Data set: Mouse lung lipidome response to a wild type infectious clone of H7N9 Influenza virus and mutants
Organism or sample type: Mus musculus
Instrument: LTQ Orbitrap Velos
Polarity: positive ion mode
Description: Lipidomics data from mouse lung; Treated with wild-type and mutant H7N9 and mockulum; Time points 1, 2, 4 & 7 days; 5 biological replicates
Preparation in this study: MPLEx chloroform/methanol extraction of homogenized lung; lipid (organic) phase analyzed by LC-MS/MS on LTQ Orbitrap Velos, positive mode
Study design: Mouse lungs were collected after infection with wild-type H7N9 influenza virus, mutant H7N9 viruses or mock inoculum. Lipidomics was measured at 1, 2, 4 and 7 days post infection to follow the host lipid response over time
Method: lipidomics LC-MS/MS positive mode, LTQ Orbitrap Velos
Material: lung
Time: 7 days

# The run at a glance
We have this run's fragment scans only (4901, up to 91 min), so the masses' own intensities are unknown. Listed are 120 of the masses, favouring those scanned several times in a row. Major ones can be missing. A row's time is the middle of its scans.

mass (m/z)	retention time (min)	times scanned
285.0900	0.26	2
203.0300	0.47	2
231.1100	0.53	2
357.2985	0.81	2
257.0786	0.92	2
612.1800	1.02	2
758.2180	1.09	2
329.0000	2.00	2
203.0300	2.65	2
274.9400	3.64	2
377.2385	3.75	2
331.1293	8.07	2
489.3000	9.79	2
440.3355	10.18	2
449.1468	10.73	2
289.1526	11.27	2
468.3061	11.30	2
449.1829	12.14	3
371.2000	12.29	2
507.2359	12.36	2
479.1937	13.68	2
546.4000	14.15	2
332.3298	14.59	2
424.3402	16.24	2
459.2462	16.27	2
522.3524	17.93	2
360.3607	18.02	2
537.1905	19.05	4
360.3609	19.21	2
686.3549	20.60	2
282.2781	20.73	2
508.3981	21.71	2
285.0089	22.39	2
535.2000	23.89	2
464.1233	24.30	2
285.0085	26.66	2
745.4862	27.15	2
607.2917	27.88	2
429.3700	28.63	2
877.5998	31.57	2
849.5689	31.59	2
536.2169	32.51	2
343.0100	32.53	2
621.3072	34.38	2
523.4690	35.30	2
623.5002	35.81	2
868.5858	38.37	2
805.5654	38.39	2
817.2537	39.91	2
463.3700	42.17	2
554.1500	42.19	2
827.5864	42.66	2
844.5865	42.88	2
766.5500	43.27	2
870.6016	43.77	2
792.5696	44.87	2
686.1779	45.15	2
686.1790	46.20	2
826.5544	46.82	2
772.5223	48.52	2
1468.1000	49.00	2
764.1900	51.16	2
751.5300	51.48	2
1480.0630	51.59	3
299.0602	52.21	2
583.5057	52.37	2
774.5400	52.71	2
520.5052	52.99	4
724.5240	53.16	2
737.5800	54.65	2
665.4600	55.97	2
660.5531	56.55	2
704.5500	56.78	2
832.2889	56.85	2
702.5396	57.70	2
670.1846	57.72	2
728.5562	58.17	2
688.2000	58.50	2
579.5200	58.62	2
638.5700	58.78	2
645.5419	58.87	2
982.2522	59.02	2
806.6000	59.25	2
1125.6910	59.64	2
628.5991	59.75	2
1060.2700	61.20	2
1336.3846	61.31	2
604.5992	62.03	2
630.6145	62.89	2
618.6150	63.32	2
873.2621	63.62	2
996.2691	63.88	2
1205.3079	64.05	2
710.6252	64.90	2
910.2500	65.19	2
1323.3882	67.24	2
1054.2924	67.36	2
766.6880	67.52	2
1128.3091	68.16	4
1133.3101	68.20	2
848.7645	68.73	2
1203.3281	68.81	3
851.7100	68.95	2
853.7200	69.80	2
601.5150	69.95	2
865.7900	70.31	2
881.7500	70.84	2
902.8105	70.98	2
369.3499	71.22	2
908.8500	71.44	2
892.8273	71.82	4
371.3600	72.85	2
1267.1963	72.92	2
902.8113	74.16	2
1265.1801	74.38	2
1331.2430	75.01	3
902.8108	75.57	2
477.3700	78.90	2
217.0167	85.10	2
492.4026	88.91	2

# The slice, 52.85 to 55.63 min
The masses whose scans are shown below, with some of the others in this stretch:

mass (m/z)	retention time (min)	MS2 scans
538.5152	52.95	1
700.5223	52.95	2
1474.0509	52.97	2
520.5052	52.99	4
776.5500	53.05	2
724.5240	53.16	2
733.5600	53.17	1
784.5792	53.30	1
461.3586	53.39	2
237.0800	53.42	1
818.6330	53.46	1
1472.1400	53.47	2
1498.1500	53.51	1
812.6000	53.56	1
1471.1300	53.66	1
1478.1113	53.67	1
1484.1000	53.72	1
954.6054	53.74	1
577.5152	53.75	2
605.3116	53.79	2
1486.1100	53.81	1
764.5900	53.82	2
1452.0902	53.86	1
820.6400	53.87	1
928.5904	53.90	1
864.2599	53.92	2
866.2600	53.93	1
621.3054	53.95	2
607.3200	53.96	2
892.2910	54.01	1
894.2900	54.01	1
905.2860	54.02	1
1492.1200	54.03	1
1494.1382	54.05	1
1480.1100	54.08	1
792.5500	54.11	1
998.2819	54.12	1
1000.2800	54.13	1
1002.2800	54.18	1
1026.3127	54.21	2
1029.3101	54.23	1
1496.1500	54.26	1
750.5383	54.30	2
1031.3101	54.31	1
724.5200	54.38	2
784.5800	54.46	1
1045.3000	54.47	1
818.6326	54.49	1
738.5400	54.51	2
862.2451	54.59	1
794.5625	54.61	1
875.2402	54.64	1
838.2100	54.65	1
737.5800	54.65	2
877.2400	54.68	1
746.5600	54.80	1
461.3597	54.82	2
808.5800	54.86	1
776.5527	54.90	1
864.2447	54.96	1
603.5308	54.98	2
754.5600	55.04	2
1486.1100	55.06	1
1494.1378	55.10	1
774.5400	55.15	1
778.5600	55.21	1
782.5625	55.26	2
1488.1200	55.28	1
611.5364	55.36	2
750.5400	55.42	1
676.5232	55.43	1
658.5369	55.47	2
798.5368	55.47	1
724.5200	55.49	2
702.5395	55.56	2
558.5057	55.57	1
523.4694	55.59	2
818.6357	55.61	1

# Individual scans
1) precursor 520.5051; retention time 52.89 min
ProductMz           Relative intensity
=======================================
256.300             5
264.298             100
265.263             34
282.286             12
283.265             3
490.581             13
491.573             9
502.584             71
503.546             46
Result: Ion formula C34H66NO2+; adduct and structure open. A better scan would help confirm this. Much of the strong signal is not assigned to this ion.

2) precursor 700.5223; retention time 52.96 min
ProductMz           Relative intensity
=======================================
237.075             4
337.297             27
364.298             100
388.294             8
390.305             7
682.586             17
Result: Ion formula C39H75NO7P+; adduct and structure open. A better scan would help confirm this.
Assigned peaks:
  364.298: C26H38N+

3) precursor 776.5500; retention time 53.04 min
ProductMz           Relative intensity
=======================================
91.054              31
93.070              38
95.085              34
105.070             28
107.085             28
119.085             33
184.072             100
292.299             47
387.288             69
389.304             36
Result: Low-mass fragments fit 119.085 C9H11+, 107.085 C8H11+, 105.070 C8H9+, 95.085 C7H11+, 93.070 C7H9+, 91.054 C7H7+. No formula scored well. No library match.

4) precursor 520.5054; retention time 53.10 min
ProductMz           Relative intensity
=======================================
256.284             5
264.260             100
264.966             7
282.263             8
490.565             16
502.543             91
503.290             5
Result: Ion formula C34H66NO2+; adduct and structure open. A better scan would help confirm this. Much of the strong signal is not assigned to this ion.

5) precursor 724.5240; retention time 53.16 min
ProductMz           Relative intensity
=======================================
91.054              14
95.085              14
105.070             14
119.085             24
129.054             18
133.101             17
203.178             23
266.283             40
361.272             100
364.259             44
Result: Ion formula C41H75NO7P+; adduct and structure open.
Assigned peaks:
  364.259: C18H39NO4P+
  361.272: C23H37O3+
  266.283: C18H36N+
  203.178: C15H23+
  133.101: C10H13+
  129.054: C6H9O3+
  119.085: C9H11+
  105.070: C8H9+
  95.085: C7H11+
  91.054: C7H7+

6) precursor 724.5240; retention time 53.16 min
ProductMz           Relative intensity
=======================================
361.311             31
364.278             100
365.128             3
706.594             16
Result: Ion formula C41H75NO7P+; adduct and structure open. A better scan would help confirm this.

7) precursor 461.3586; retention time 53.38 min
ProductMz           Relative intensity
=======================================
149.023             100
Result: Likely formula C29H48O4 ([M+H]+, ion C29H49O4+).
Chance of each structure for C29H48O4 [M+H]+:
  1-O-decyl 2-O-undecyl benzene-1,2-dicarboxylate, CCCCCCCCCCCOC(=O)c1ccccc1C(=O)OCCCCCCCCCC (16%)
  2-henicosoxycarbonylbenzoic acid, CCCCCCCCCCCCCCCCCCCCCOC(=O)c1ccccc1C(=O)O (10%)
  2-O-heptan-2-yl 1-O-tetradecyl benzene-1,2-dicarboxylate, CCCCCCCCCCCCCCOC(=O)c1ccccc1C(=O)OC(C)CCCCC (3%)
  not listed (71%)
Assigned peaks:
  149.023: C8H5O3+

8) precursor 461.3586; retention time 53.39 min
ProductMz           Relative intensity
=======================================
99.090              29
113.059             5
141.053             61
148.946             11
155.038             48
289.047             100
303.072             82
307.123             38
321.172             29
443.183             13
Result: Ion formula C29H49O4+; adduct and structure open. A better scan would help confirm this. Much of the strong signal is not assigned to this ion.

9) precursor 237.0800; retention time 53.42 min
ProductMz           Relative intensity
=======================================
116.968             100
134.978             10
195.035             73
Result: Likely inorganic or metal-containing ion.

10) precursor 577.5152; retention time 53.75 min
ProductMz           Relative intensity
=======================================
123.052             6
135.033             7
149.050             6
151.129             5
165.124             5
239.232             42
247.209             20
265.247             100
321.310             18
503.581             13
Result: Ion formula C37H69O4+; adduct and structure open. A better scan would help confirm this. Much of the strong signal is not assigned to this ion.

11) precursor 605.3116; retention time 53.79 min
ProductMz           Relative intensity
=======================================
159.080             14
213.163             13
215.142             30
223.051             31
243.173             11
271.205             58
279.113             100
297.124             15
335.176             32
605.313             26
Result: C33H50O6P2, seen as [M+H]+. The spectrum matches Bis (2,4-di-tert-butylphenyl) pentaerythritol diphosphite, CC(C)(C)c1ccc(OP2OCC3(CO2)COP(Oc2ccc(C(C)(C)C)cc2C(C)(C)C)OC3)c(C(C)(C)C)c1 (MSI level 2).
Assigned peaks:
  605.313: C33H51O6P2+ (precursor)
  335.176: C19H28O3P+
  279.113: C15H20O3P+
  271.205: C19H27O+
  243.173: C17H23O+
  223.051: C11H12O3P+
  215.142: C15H19O+
  213.163: C16H21+
  159.080: C11H11O+

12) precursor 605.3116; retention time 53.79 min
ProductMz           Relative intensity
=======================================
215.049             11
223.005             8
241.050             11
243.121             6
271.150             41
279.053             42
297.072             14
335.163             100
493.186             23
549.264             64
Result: Likely Bis (2,4-di-tert-butylphenyl) pentaerythritol diphosphite, CC(C)(C)c1ccc(OP2OCC3(CO2)COP(Oc2ccc(C(C)(C)C)cc2C(C)(C)C)OC3)c(C(C)(C)C)c1 (C33H50O6P2, [M+H]+). A better scan would help confirm this.
Chance of each structure for C33H50O6P2 [M+H]+:
  Bis (2,4-di-tert-butylphenyl) pentaerythritol diphosphite, CC(C)(C)c1ccc(OP2OCC3(CO2)COP(Oc2ccc(C(C)(C)C)cc2C(C)(C)C)OC3)c(C(C)(C)C)c1 (73%)
  not listed (27%)
Assigned peaks:
  493.186: C25H35O6P2+
  335.163: C22H23O3+
  279.053: C10H17O5P2+

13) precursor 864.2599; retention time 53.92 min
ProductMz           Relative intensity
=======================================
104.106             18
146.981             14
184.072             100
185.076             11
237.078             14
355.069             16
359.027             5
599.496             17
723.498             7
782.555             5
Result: Low-mass fragments fit 104.106 C5H14NO+. No formula scored well. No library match.

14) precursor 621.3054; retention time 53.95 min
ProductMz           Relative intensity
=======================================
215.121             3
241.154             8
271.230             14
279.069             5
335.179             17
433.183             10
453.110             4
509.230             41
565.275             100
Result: Ion formula C33H51O7P2+; adduct and structure open. A better scan would help confirm this. Much of the strong signal is not assigned to this ion.

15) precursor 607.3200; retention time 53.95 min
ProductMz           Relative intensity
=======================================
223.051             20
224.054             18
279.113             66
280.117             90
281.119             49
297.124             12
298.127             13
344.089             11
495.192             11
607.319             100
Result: No formula scored well. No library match.

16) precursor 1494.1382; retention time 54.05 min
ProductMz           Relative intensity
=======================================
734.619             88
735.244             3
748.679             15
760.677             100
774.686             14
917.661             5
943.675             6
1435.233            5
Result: Ion formula probably C80H164N2NaO16P2+. Another ion of the same compound would help confirm this. Much of the strong signal is not assigned to this ion.

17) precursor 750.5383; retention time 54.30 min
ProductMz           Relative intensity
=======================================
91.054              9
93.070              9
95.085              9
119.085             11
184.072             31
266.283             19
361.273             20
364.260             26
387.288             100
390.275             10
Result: Ion formula C43H77NO7P+; adduct and structure open. Class: Glycerophospholipids.
Assigned peaks:
  390.275: C20H41NO4P+
  387.288: C25H39O3+
  364.260: C18H39NO4P+
  361.273: C23H37O3+
  266.283: C18H36N+
  184.072: C5H15NO4P+
  119.085: C9H11+
  95.085: C7H11+
  93.070: C7H9+
  91.054: C7H7+

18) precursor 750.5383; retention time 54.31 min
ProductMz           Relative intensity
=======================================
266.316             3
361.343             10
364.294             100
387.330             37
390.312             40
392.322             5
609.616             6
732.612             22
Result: Ion formula C43H77NO7P+; adduct and structure open. A better scan would help confirm this.

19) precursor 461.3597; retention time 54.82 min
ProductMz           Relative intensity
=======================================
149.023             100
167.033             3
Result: Ion formula probably C29H49O4+.
Chance of each structure for C29H48O4 [M+H]+:
  1-O-decyl 2-O-undecyl benzene-1,2-dicarboxylate, CCCCCCCCCCCOC(=O)c1ccccc1C(=O)OCCCCCCCCCC (20%)
  1-O-decyl 2-O-(9-methyldecyl) benzene-1,2-dicarboxylate, CCCCCCCCCCOC(=O)c1ccccc1C(=O)OCCCCCCCCC(C)C (8%)
  2-O-heptan-2-yl 1-O-tetradecyl benzene-1,2-dicarboxylate, CCCCCCCCCCCCCCOC(=O)c1ccccc1C(=O)OC(C)CCCCC (6%)
  1-O-hexadecyl 2-O-(3-methylbutyl) benzene-1,2-dicarboxylate, CCCCCCCCCCCCCCCCOC(=O)c1ccccc1C(=O)OCCC(C)C (5%)
  2-O-(8-methylnonyl) 1-O-undecyl benzene-1,2-dicarboxylate, CCCCCCCCCCCOC(=O)c1ccccc1C(=O)OCCCCCCCC(C)C (4%)
  not listed (57%)
Assigned peaks:
  149.023: C8H5O3+

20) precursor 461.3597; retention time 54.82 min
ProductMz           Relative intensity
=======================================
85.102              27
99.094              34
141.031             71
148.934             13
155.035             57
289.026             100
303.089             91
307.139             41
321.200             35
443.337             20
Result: Ion formula probably C29H49O4+. A better scan would help confirm this. Much of the strong signal is not assigned to this ion.

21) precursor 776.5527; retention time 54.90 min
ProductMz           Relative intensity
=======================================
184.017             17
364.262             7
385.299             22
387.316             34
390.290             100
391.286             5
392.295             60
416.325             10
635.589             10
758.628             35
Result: A weak lead: PE 40:5, C45H80NO8P, [M+H-H2O]+. A better scan would help confirm this.
Assigned peaks:
  416.325: C23H47NO3P+
  364.262: C25H34NO+

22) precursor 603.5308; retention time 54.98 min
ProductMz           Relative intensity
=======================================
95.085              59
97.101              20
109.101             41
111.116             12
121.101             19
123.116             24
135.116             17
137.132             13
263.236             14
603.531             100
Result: Likely formula C39H72O5 ([M+H-H2O]+, ion C39H71O4+). Class: Glycerolipids.
Assigned peaks:
  603.531: C39H71O4+ (precursor)
  263.236: C18H31O+
  137.132: C10H17+
  135.116: C10H15+
  123.116: C9H15+
  121.101: C9H13+
  111.116: C8H15+
  109.101: C8H13+
  97.101: C7H13+
  95.085: C7H11+

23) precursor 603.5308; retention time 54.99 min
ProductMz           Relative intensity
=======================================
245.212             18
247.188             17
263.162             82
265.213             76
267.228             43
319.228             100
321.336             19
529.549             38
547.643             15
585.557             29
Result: Ion formula C39H71O4+; adduct and structure open. A better scan would help confirm this.

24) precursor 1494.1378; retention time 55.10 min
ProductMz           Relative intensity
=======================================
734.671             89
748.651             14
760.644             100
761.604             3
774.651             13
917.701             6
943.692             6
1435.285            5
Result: Ion formula probably C80H164N2NaO16P2+. Another ion of the same compound would help confirm this. Much of the strong signal is not assigned to this ion.

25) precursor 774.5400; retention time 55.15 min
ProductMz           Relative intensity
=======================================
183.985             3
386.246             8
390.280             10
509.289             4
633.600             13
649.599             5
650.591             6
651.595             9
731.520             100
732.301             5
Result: A weak lead: PE 40:6, C45H78NO8P, [M+H-H2O]+.
Assigned peaks:
  731.520: C43H74NO6P+•
  386.246: C27H32NO+

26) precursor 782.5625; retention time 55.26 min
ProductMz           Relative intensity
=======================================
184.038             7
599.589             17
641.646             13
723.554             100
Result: Lipid PC 34:1 (C42H82NO8P, [M+Na]+); chains and positions are not fixed. A better scan would help confirm this.
Assigned peaks:
  184.038: C11H6NO2+

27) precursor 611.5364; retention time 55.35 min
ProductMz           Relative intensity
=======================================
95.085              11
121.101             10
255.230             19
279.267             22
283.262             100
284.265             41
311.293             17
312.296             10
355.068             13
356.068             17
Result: Low-mass fragments fit 121.101 C9H13+, 95.085 C7H11+. No formula scored well. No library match.

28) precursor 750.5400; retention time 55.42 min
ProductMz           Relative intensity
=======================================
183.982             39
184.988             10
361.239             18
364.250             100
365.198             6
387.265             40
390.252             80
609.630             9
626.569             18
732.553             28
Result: Probably PE 38:4, C43H78NO8P, as [M+H-H2O]+. A better scan would help confirm this.
Assigned peaks:
  361.239: C25H31NO+•

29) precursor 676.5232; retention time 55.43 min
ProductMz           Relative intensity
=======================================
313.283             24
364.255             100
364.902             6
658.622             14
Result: Ion formula probably C37H75NO7P+. A better scan would help confirm this.

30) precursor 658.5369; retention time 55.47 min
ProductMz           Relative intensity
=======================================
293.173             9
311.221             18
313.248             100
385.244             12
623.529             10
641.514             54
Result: Ion formula C41H72NO5+; adduct and structure open. A better scan would help confirm this. Much of the strong signal is not assigned to this ion.

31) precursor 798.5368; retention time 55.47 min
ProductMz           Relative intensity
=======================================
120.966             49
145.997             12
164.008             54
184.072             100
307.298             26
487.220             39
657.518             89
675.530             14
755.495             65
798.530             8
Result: Ion formula C45H78NNaO7P+; adduct and structure open. Class: Glycerophospholipids.
Assigned peaks:
  798.530: C45H78NNaO7P+ (precursor)
  755.495: C43H73NaO7P+ (C2H5N lost)
  657.518: C43H70NaO3+
  487.220: C25H37NaO6P+
  307.298: C21H39O+
  164.008: C2H8NNaO4P+
  145.997: C2H6NNaO3P+

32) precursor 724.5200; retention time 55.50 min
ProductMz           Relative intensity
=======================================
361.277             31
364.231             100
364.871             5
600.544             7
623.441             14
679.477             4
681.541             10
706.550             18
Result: Ion formula probably C41H75NO7P+. A better scan would help confirm this.

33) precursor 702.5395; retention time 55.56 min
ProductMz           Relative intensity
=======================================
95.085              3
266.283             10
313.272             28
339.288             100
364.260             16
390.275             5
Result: Likely formula C39H76NO7P ([M+H]+, ion C39H77NO7P+).
Assigned peaks:
  390.275: C20H41NO4P+
  364.260: C18H39NO4P+
  339.288: C21H39O3+
  313.272: C19H37O3+
  266.283: C18H36N+

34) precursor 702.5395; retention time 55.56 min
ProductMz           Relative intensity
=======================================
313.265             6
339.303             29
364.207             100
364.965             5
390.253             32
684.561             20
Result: Ion formula probably C39H77NO7P+. A better scan would help confirm this.

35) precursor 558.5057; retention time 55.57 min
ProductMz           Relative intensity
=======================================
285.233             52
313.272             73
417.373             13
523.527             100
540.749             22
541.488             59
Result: Ion formula probably C33H68NO5+. Much of the strong signal is not assigned to this ion.

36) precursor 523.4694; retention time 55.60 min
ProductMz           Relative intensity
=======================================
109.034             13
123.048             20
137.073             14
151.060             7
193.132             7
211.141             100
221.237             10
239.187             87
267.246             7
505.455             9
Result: Ion formula C33H63O4+; adduct and structure open. A better scan would help confirm this.

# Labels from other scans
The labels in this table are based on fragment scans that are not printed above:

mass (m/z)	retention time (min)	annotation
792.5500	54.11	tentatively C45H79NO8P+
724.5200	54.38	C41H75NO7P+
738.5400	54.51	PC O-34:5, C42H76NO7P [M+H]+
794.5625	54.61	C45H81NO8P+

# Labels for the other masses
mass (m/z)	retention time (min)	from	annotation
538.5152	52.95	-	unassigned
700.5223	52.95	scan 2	probably C39H75NO7P+
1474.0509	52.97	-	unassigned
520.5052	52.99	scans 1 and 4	probably C34H66NO2+ (the spectrum may be mixed)
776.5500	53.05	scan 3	unassigned
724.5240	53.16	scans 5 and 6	C41H75NO7P+
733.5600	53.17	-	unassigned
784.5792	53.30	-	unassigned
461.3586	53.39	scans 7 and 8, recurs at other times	probably C29H48O4 [M+H]+ (perhaps background, or a peak's tail)
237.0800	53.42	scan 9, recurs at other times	probably an inorganic or metal-containing ion (perhaps background, or a peak's tail)
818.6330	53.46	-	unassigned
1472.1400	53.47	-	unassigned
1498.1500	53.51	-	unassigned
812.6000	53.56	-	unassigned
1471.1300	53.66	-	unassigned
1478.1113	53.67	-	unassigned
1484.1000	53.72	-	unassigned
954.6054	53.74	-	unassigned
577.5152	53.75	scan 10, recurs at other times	probably C37H69O4+ (the spectrum may be mixed) (perhaps background, or a peak's tail)
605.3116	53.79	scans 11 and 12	putatively Bis (2,4-di-tert-butylphenyl) pentaerythritol diphosphite, C33H50O6P2 [M+H]+, usually a lab contaminant
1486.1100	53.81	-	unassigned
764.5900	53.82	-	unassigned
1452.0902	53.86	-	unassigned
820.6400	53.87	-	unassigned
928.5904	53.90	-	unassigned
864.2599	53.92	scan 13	unassigned
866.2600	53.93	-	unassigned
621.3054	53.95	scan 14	probably C33H51O7P2+ (the spectrum may be mixed)
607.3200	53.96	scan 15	unassigned
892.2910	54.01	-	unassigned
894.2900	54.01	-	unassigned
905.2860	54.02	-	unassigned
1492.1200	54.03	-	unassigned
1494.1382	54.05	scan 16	tentatively C80H164N2NaO16P2+ (the spectrum may be mixed)
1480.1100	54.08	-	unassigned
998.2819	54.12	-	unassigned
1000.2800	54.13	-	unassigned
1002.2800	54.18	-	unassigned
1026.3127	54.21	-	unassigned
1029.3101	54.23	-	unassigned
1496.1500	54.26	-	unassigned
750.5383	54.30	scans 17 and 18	C43H77NO7P+
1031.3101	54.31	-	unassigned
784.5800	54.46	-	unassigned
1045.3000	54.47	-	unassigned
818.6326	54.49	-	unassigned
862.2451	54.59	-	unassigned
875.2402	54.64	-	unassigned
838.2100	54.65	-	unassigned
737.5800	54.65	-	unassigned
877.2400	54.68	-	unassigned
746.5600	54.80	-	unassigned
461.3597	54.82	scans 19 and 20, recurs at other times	tentatively C29H49O4+ (perhaps background, or a peak's tail)
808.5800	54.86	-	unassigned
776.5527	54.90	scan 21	tentatively PE 40:5, C45H80NO8P [M+H-H2O]+
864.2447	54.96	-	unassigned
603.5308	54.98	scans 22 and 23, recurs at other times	probably C39H72O5 [M+H-H2O]+ (perhaps background, or a peak's tail)
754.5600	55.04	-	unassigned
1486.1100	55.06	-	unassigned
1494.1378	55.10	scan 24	tentatively C80H164N2NaO16P2+ (the spectrum may be mixed)
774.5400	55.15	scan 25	tentatively PE 40:6, C45H78NO8P [M+H-H2O]+
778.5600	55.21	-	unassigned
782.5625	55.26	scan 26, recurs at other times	likely PC 34:1, C42H82NO8P [M+Na]+ (perhaps background, or a peak's tail)
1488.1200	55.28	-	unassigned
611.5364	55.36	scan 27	unassigned
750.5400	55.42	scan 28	likely PE 38:4, C43H78NO8P [M+H-H2O]+
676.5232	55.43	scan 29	tentatively C37H75NO7P+
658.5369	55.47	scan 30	probably C41H72NO5+ (the spectrum may be mixed)
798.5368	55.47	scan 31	C45H78NNaO7P+
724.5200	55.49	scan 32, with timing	tentatively C41H75NO7P+, though it may just be [M+Na]+ of the molecule that gives 702.5395 (C39H76NO7P)
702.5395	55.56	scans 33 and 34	probably C39H76NO7P [M+H]+
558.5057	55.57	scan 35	tentatively C33H68NO5+ (the spectrum may be mixed)
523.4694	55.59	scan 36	probably C33H63O4+
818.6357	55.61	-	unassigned